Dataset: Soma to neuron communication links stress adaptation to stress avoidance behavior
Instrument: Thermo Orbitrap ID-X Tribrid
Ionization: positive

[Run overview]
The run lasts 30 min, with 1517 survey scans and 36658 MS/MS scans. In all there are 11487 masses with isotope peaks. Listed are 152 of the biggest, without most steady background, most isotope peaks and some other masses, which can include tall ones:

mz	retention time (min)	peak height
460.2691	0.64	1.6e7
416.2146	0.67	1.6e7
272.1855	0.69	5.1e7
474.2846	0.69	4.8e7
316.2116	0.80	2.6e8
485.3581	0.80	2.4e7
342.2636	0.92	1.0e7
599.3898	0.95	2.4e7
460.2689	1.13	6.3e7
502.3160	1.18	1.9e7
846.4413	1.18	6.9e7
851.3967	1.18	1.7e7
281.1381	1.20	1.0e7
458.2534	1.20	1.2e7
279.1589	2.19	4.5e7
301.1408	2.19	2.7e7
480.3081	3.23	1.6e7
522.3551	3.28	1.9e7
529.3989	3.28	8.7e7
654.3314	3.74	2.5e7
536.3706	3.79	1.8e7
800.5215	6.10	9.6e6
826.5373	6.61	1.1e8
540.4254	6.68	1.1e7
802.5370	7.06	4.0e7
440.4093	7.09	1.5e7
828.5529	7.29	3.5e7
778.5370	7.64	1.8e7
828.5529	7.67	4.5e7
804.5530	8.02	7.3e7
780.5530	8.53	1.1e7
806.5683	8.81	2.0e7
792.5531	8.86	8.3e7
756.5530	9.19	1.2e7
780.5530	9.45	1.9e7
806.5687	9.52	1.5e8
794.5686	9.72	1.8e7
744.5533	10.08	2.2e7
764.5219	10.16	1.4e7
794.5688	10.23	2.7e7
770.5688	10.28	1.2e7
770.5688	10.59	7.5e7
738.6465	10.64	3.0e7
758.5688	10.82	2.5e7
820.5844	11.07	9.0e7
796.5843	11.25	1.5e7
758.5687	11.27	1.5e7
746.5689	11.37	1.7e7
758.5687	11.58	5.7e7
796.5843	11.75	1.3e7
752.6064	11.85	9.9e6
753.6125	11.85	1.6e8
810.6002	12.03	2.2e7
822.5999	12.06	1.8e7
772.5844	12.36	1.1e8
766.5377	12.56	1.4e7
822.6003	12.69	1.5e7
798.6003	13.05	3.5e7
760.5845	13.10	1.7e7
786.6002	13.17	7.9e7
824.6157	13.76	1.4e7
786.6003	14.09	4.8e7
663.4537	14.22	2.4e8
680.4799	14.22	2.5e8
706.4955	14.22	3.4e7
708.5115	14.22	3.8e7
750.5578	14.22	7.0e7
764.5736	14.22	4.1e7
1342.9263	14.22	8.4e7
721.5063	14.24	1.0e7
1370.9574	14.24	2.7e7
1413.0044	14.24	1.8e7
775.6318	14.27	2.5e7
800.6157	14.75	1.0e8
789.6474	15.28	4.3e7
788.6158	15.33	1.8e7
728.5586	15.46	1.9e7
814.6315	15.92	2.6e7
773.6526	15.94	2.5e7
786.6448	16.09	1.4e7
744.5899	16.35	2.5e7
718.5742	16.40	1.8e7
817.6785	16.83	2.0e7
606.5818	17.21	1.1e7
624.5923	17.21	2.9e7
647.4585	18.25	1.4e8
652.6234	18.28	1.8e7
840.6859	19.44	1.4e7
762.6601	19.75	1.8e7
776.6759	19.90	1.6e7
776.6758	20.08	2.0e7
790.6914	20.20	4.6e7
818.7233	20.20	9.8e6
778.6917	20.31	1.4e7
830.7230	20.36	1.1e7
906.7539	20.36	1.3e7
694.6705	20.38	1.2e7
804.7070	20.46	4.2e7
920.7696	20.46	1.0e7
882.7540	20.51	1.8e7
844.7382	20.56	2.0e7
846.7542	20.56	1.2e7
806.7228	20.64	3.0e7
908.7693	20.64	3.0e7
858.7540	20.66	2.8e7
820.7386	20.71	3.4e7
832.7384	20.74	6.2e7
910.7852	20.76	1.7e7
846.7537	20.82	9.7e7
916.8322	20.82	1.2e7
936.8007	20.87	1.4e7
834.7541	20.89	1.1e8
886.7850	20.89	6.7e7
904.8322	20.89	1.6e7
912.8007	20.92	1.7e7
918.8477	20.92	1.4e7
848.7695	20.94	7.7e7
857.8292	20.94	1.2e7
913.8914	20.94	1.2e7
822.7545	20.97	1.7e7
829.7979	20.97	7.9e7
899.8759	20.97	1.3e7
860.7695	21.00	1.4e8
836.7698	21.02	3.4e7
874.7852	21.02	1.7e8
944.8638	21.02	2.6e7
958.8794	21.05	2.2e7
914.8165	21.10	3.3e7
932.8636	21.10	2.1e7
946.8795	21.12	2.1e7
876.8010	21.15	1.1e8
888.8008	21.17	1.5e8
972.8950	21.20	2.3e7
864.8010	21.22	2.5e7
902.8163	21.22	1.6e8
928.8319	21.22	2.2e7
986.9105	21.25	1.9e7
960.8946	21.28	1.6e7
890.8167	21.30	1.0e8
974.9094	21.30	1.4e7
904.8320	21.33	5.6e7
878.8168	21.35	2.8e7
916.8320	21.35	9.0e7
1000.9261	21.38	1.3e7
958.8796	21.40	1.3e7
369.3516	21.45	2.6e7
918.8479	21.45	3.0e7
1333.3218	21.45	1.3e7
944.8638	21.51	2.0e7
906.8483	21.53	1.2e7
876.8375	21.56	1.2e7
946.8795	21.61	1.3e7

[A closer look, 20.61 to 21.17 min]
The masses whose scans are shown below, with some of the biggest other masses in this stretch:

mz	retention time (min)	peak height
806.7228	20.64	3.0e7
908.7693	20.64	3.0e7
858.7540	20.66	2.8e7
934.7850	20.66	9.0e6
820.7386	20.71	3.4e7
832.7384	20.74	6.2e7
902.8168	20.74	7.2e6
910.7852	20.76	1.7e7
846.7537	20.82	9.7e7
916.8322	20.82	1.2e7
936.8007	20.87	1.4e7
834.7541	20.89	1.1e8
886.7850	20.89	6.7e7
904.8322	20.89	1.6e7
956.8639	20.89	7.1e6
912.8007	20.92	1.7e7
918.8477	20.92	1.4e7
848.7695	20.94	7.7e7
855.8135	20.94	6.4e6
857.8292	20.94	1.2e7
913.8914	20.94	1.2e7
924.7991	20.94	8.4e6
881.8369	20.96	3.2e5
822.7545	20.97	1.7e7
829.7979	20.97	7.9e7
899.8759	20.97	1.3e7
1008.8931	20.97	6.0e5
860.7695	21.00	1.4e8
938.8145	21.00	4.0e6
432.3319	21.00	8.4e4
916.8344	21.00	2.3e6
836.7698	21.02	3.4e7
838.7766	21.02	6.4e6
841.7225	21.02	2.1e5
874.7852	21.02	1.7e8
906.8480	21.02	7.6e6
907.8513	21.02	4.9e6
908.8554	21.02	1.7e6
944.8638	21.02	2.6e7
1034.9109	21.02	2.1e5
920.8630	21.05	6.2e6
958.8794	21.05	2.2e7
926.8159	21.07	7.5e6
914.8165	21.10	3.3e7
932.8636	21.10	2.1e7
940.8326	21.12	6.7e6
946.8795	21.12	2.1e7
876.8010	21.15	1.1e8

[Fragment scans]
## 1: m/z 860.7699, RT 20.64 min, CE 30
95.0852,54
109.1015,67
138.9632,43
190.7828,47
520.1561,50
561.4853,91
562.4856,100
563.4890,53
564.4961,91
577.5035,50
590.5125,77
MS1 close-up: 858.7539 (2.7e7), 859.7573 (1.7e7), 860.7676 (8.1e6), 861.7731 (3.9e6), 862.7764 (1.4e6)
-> Tentative composition C54H102NO6+. Estimated probability 0.77.
Peak formulas, by exact mass:
  95.0852 C7H11+
  109.1015 C8H13+
  561.4853 C36H65O4+
  563.4890 C35H65NO4+•
  564.4961 C35H66NO4+
  590.5125 C37H68NO4+

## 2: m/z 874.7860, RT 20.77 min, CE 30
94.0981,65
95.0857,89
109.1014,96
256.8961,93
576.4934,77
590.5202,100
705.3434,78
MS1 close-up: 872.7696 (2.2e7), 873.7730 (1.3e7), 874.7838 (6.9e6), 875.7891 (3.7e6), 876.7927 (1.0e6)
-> Tentative composition C55H104NO6+. A better scan would help confirm this.

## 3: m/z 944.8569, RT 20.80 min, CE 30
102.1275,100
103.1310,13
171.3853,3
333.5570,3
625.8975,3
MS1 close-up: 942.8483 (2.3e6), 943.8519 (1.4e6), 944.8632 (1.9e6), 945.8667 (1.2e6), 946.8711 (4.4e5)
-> Tentative composition C60H112NO6+. What was isolated is the M+2 isotope of that ion. Estimated probability 0.72.

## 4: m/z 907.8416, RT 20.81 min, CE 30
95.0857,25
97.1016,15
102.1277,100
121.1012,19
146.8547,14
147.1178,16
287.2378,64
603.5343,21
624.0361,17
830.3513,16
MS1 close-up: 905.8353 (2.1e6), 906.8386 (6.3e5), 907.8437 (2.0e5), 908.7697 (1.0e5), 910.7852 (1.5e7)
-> Ion formula C56H111N2O6+; adduct and structure open. Another ion of the same compound would help confirm this. Estimated probability 0.90.
Peak formulas, by exact mass:
  95.0857 C7H11+
  97.1016 C7H13+
  102.1277 C6H16N+
  121.1012 C9H13+

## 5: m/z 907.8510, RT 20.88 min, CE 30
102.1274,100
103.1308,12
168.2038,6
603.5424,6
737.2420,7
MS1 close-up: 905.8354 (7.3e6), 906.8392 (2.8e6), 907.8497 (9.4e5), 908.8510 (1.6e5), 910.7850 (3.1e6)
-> Ion formula C57H112NO6+; adduct and structure open. What was isolated is the M+1 isotope of that ion. Estimated probability 0.93.

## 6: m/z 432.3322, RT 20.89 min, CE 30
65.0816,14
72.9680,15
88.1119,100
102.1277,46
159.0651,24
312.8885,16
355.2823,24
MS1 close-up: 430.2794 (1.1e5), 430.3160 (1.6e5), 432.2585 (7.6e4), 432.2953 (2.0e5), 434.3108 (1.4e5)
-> Tentative composition C23H46NO6+. Another ion of the same compound would help confirm this. Estimated probability 0.53.
Peak formulas, by exact mass:
  88.1119 C5H14N+
  102.1277 C6H16N+
  159.0651 C7H11O4+

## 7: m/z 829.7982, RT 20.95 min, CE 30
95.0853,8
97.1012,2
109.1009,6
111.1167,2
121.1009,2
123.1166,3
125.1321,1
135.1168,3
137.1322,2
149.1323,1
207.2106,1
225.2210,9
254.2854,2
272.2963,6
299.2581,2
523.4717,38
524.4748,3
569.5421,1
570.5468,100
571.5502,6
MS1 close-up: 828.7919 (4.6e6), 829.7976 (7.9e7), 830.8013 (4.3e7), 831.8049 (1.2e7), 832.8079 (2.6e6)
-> Small ions: 109.1009 C8H13+, 95.0853 C7H11+.

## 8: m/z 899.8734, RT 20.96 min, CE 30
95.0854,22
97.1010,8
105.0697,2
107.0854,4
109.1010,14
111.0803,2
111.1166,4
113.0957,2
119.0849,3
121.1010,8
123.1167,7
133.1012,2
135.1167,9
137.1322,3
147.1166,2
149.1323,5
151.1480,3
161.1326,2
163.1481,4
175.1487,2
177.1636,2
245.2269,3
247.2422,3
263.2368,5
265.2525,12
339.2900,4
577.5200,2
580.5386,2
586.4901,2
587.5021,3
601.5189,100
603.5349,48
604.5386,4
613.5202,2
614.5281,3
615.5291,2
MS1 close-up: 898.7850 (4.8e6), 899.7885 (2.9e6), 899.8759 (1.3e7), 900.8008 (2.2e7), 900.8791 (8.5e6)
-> Small ions: 149.1323 C11H17+, 135.1167 C10H15+, 123.1167 C9H15+, 121.1010 C9H13+, 109.1010 C8H13+, 97.1010 C7H13+, 95.0854 C7H11+.

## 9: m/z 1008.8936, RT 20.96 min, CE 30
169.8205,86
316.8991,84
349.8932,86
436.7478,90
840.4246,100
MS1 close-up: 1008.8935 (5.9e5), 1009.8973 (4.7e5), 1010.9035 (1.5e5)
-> Tentative composition C65H118NO6+. A better scan would help confirm this. Much of the strong signal is not assigned to this ion.

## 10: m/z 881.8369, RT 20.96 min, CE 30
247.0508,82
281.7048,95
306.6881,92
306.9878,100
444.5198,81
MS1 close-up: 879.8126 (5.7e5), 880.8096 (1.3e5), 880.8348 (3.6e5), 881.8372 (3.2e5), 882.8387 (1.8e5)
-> Tentative composition C55H110NO6+. What was isolated is the M+1 isotope of that ion.

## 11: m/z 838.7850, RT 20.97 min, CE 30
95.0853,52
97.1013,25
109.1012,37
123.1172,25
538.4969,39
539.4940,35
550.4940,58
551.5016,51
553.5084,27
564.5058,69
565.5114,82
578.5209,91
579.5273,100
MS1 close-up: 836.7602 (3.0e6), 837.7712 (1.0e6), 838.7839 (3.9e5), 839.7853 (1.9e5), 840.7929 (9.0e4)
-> Ion formula C52H104NO6+; adduct and structure open.

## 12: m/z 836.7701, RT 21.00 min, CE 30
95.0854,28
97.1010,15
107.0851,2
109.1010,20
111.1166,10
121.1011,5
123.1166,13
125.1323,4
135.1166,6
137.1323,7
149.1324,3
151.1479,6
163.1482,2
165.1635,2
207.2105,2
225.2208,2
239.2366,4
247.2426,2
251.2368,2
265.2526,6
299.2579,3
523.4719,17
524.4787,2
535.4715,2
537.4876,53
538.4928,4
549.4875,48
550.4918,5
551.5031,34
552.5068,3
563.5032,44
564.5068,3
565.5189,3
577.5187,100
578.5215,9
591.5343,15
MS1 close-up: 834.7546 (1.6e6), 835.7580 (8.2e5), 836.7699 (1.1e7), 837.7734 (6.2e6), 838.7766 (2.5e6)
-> Lipid: TG 49:1 (C52H98O6, [M+NH4]+).
Peak formulas, by exact mass:
  95.0854 C7H11+
  97.1010 C7H13+
  109.1010 C8H13+
  111.1166 C8H15+
  121.1011 C9H13+
  123.1166 C9H15+
  135.1166 C10H15+
  137.1323 C10H17+
  151.1479 C11H19+
  265.2526 C18H33O+
  523.4719 C33H63O4+
  537.4876 C34H65O4+
  549.4875 C35H65O4+
  551.5031 C35H67O4+
  563.5032 C36H67O4+
  577.5187 C37H69O4+
  591.5343 C38H71O4+

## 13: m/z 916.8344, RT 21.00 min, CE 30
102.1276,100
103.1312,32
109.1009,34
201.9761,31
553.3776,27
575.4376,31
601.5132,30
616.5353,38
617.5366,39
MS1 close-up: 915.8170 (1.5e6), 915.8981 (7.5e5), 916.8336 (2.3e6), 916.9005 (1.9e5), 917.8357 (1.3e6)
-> Ion formula C58H110NO6+; adduct and structure open. A better scan would help confirm this.

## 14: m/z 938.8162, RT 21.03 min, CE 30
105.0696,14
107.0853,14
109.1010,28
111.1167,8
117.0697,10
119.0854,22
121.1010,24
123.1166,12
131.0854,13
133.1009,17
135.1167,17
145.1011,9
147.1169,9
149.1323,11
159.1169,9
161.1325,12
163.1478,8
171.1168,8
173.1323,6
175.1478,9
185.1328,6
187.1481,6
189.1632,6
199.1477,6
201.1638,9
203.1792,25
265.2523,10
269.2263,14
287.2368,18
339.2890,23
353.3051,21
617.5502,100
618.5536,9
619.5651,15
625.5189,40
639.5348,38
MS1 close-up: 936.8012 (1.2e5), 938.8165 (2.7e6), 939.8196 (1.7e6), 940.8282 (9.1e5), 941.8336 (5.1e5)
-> C60H108NO6+; most likely C60H104O6 as [M+NH4]+. No structure assigned. Estimated probability 1.00.
Peak formulas, by exact mass:
  105.0696 C8H9+
  107.0853 C8H11+
  109.1010 C8H13+
  111.1167 C8H15+
  117.0697 C9H9+
  119.0854 C9H11+
  121.1010 C9H13+
  123.1166 C9H15+
  131.0854 C10H11+
  133.1009 C10H13+
  135.1167 C10H15+
  145.1011 C11H13+
  147.1169 C11H15+
  149.1323 C11H17+
  159.1169 C12H15+
  161.1325 C12H17+
  163.1478 C12H19+
  171.1168 C13H15+
  173.1323 C13H17+
  175.1478 C13H19+
  185.1328 C14H17+
  187.1481 C14H19+
  189.1632 C14H21+
  199.1477 C15H19+
  201.1638 C15H21+
  203.1792 C15H23+
  265.2523 C18H33O+
  269.2263 C20H29+
  287.2368 C20H31O+
  339.2890 C21H39O3+
  353.3051 C22H41O3+
  617.5502 C40H73O4+
  619.5651 C40H75O4+
  625.5189 C41H69O4+
  639.5348 C42H71O4+

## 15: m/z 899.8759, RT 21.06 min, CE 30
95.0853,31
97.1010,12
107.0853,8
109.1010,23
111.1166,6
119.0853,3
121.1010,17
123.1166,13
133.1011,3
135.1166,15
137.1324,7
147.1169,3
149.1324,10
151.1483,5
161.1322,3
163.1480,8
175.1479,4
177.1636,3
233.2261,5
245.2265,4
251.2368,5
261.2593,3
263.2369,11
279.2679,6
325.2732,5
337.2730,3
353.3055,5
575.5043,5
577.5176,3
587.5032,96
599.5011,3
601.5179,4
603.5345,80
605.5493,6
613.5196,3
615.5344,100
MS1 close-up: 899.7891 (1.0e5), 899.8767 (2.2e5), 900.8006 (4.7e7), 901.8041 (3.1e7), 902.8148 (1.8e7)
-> Small ions: 163.1480 C12H19+, 149.1324 C11H17+, 137.1324 C10H17+, 135.1166 C10H15+, 123.1166 C9H15+, 121.1010 C9H13+, 111.1166 C8H15+, 109.1010 C8H13+, 107.0853 C8H11+, 97.1010 C7H13+, 95.0853 C7H11+.

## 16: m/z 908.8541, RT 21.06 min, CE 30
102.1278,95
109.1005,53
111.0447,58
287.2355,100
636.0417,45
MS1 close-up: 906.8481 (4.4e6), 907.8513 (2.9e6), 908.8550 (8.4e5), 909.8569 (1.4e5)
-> Tentative composition C57H112NO6+. What was isolated is the M+2 isotope of that ion. Estimated probability 0.74.

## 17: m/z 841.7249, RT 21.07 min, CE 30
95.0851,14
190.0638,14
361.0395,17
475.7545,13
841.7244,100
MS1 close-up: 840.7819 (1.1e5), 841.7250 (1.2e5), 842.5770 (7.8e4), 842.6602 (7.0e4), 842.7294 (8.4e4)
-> Elutes with scan 12, and together they fit one molecule, C52H98O6, as [M+NH4]+ there and [M+Na]+ here. That would make the ion C52H98NaO6+.

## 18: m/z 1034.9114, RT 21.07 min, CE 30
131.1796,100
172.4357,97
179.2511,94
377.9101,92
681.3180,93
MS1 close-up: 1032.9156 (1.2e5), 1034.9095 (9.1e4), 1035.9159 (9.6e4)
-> Tentative composition C67H120NO6+. A better scan would help confirm this. Much of the strong signal is not assigned to this ion.

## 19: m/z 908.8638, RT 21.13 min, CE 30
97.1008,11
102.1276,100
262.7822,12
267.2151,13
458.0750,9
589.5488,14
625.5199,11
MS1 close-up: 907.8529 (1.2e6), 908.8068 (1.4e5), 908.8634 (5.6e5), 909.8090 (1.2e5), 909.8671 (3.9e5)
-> Ion formula C57H114NO6+; adduct and structure open. Estimated probability 0.91.
Peak formulas, by exact mass:
  97.1008 C7H13+

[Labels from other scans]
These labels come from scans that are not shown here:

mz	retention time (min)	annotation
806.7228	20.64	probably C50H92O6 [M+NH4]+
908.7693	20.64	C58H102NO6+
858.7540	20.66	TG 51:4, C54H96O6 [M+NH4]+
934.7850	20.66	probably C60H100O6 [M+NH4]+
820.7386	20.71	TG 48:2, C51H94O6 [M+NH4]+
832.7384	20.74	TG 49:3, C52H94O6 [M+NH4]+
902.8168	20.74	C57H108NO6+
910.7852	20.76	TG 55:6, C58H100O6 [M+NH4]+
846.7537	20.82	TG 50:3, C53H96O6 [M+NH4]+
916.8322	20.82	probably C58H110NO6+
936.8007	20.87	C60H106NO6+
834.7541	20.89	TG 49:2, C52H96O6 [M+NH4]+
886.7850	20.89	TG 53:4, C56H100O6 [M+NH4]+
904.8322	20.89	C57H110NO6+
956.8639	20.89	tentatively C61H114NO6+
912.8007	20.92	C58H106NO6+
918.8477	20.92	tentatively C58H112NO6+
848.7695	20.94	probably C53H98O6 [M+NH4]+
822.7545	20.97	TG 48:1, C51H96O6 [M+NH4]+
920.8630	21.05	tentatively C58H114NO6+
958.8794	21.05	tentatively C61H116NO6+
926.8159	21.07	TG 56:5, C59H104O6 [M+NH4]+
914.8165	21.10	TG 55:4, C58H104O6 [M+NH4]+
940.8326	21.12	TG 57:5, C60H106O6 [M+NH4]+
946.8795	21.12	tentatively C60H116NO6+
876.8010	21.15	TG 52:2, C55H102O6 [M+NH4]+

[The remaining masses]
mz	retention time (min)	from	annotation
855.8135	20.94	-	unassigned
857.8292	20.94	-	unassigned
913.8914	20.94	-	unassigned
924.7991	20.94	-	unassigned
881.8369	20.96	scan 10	perhaps an isotope peak of C55H110NO6+
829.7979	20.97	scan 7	unassigned
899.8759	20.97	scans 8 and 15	unassigned
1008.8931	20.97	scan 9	tentatively C65H118NO6+ (the spectrum may be mixed)
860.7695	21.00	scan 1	tentatively C54H102NO6+
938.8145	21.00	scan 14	probably C60H104O6 [M+NH4]+
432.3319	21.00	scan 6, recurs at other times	tentatively C23H46NO6+ (perhaps background, or a peak's tail)
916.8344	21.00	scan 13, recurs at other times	probably C58H110NO6+ (perhaps background, or a peak's tail)
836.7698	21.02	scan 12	TG 49:1, C52H98O6 [M+NH4]+
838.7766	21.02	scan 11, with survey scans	probably an isotope peak of 836.7698, and not the ion that its scan alone suggests
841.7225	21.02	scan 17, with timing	probably [M+Na]+ of the molecule that gives 836.7698 (TG 49:1)
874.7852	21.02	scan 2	tentatively C55H104NO6+
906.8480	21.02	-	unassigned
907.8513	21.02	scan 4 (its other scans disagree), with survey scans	probably an isotope peak of 906.8480, and not the ion that its scan alone suggests
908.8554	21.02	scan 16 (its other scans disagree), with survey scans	probably an isotope peak of 906.8480
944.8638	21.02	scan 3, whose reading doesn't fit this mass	unassigned
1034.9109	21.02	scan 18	tentatively C67H120NO6+ (the spectrum may be mixed)
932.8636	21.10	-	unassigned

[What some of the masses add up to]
- At 21.02 min, 2 masses probably come from one molecule, TG 49:1 (C52H98O6): 836.7698 [M+NH4]+ and 841.7225 [M+Na]+.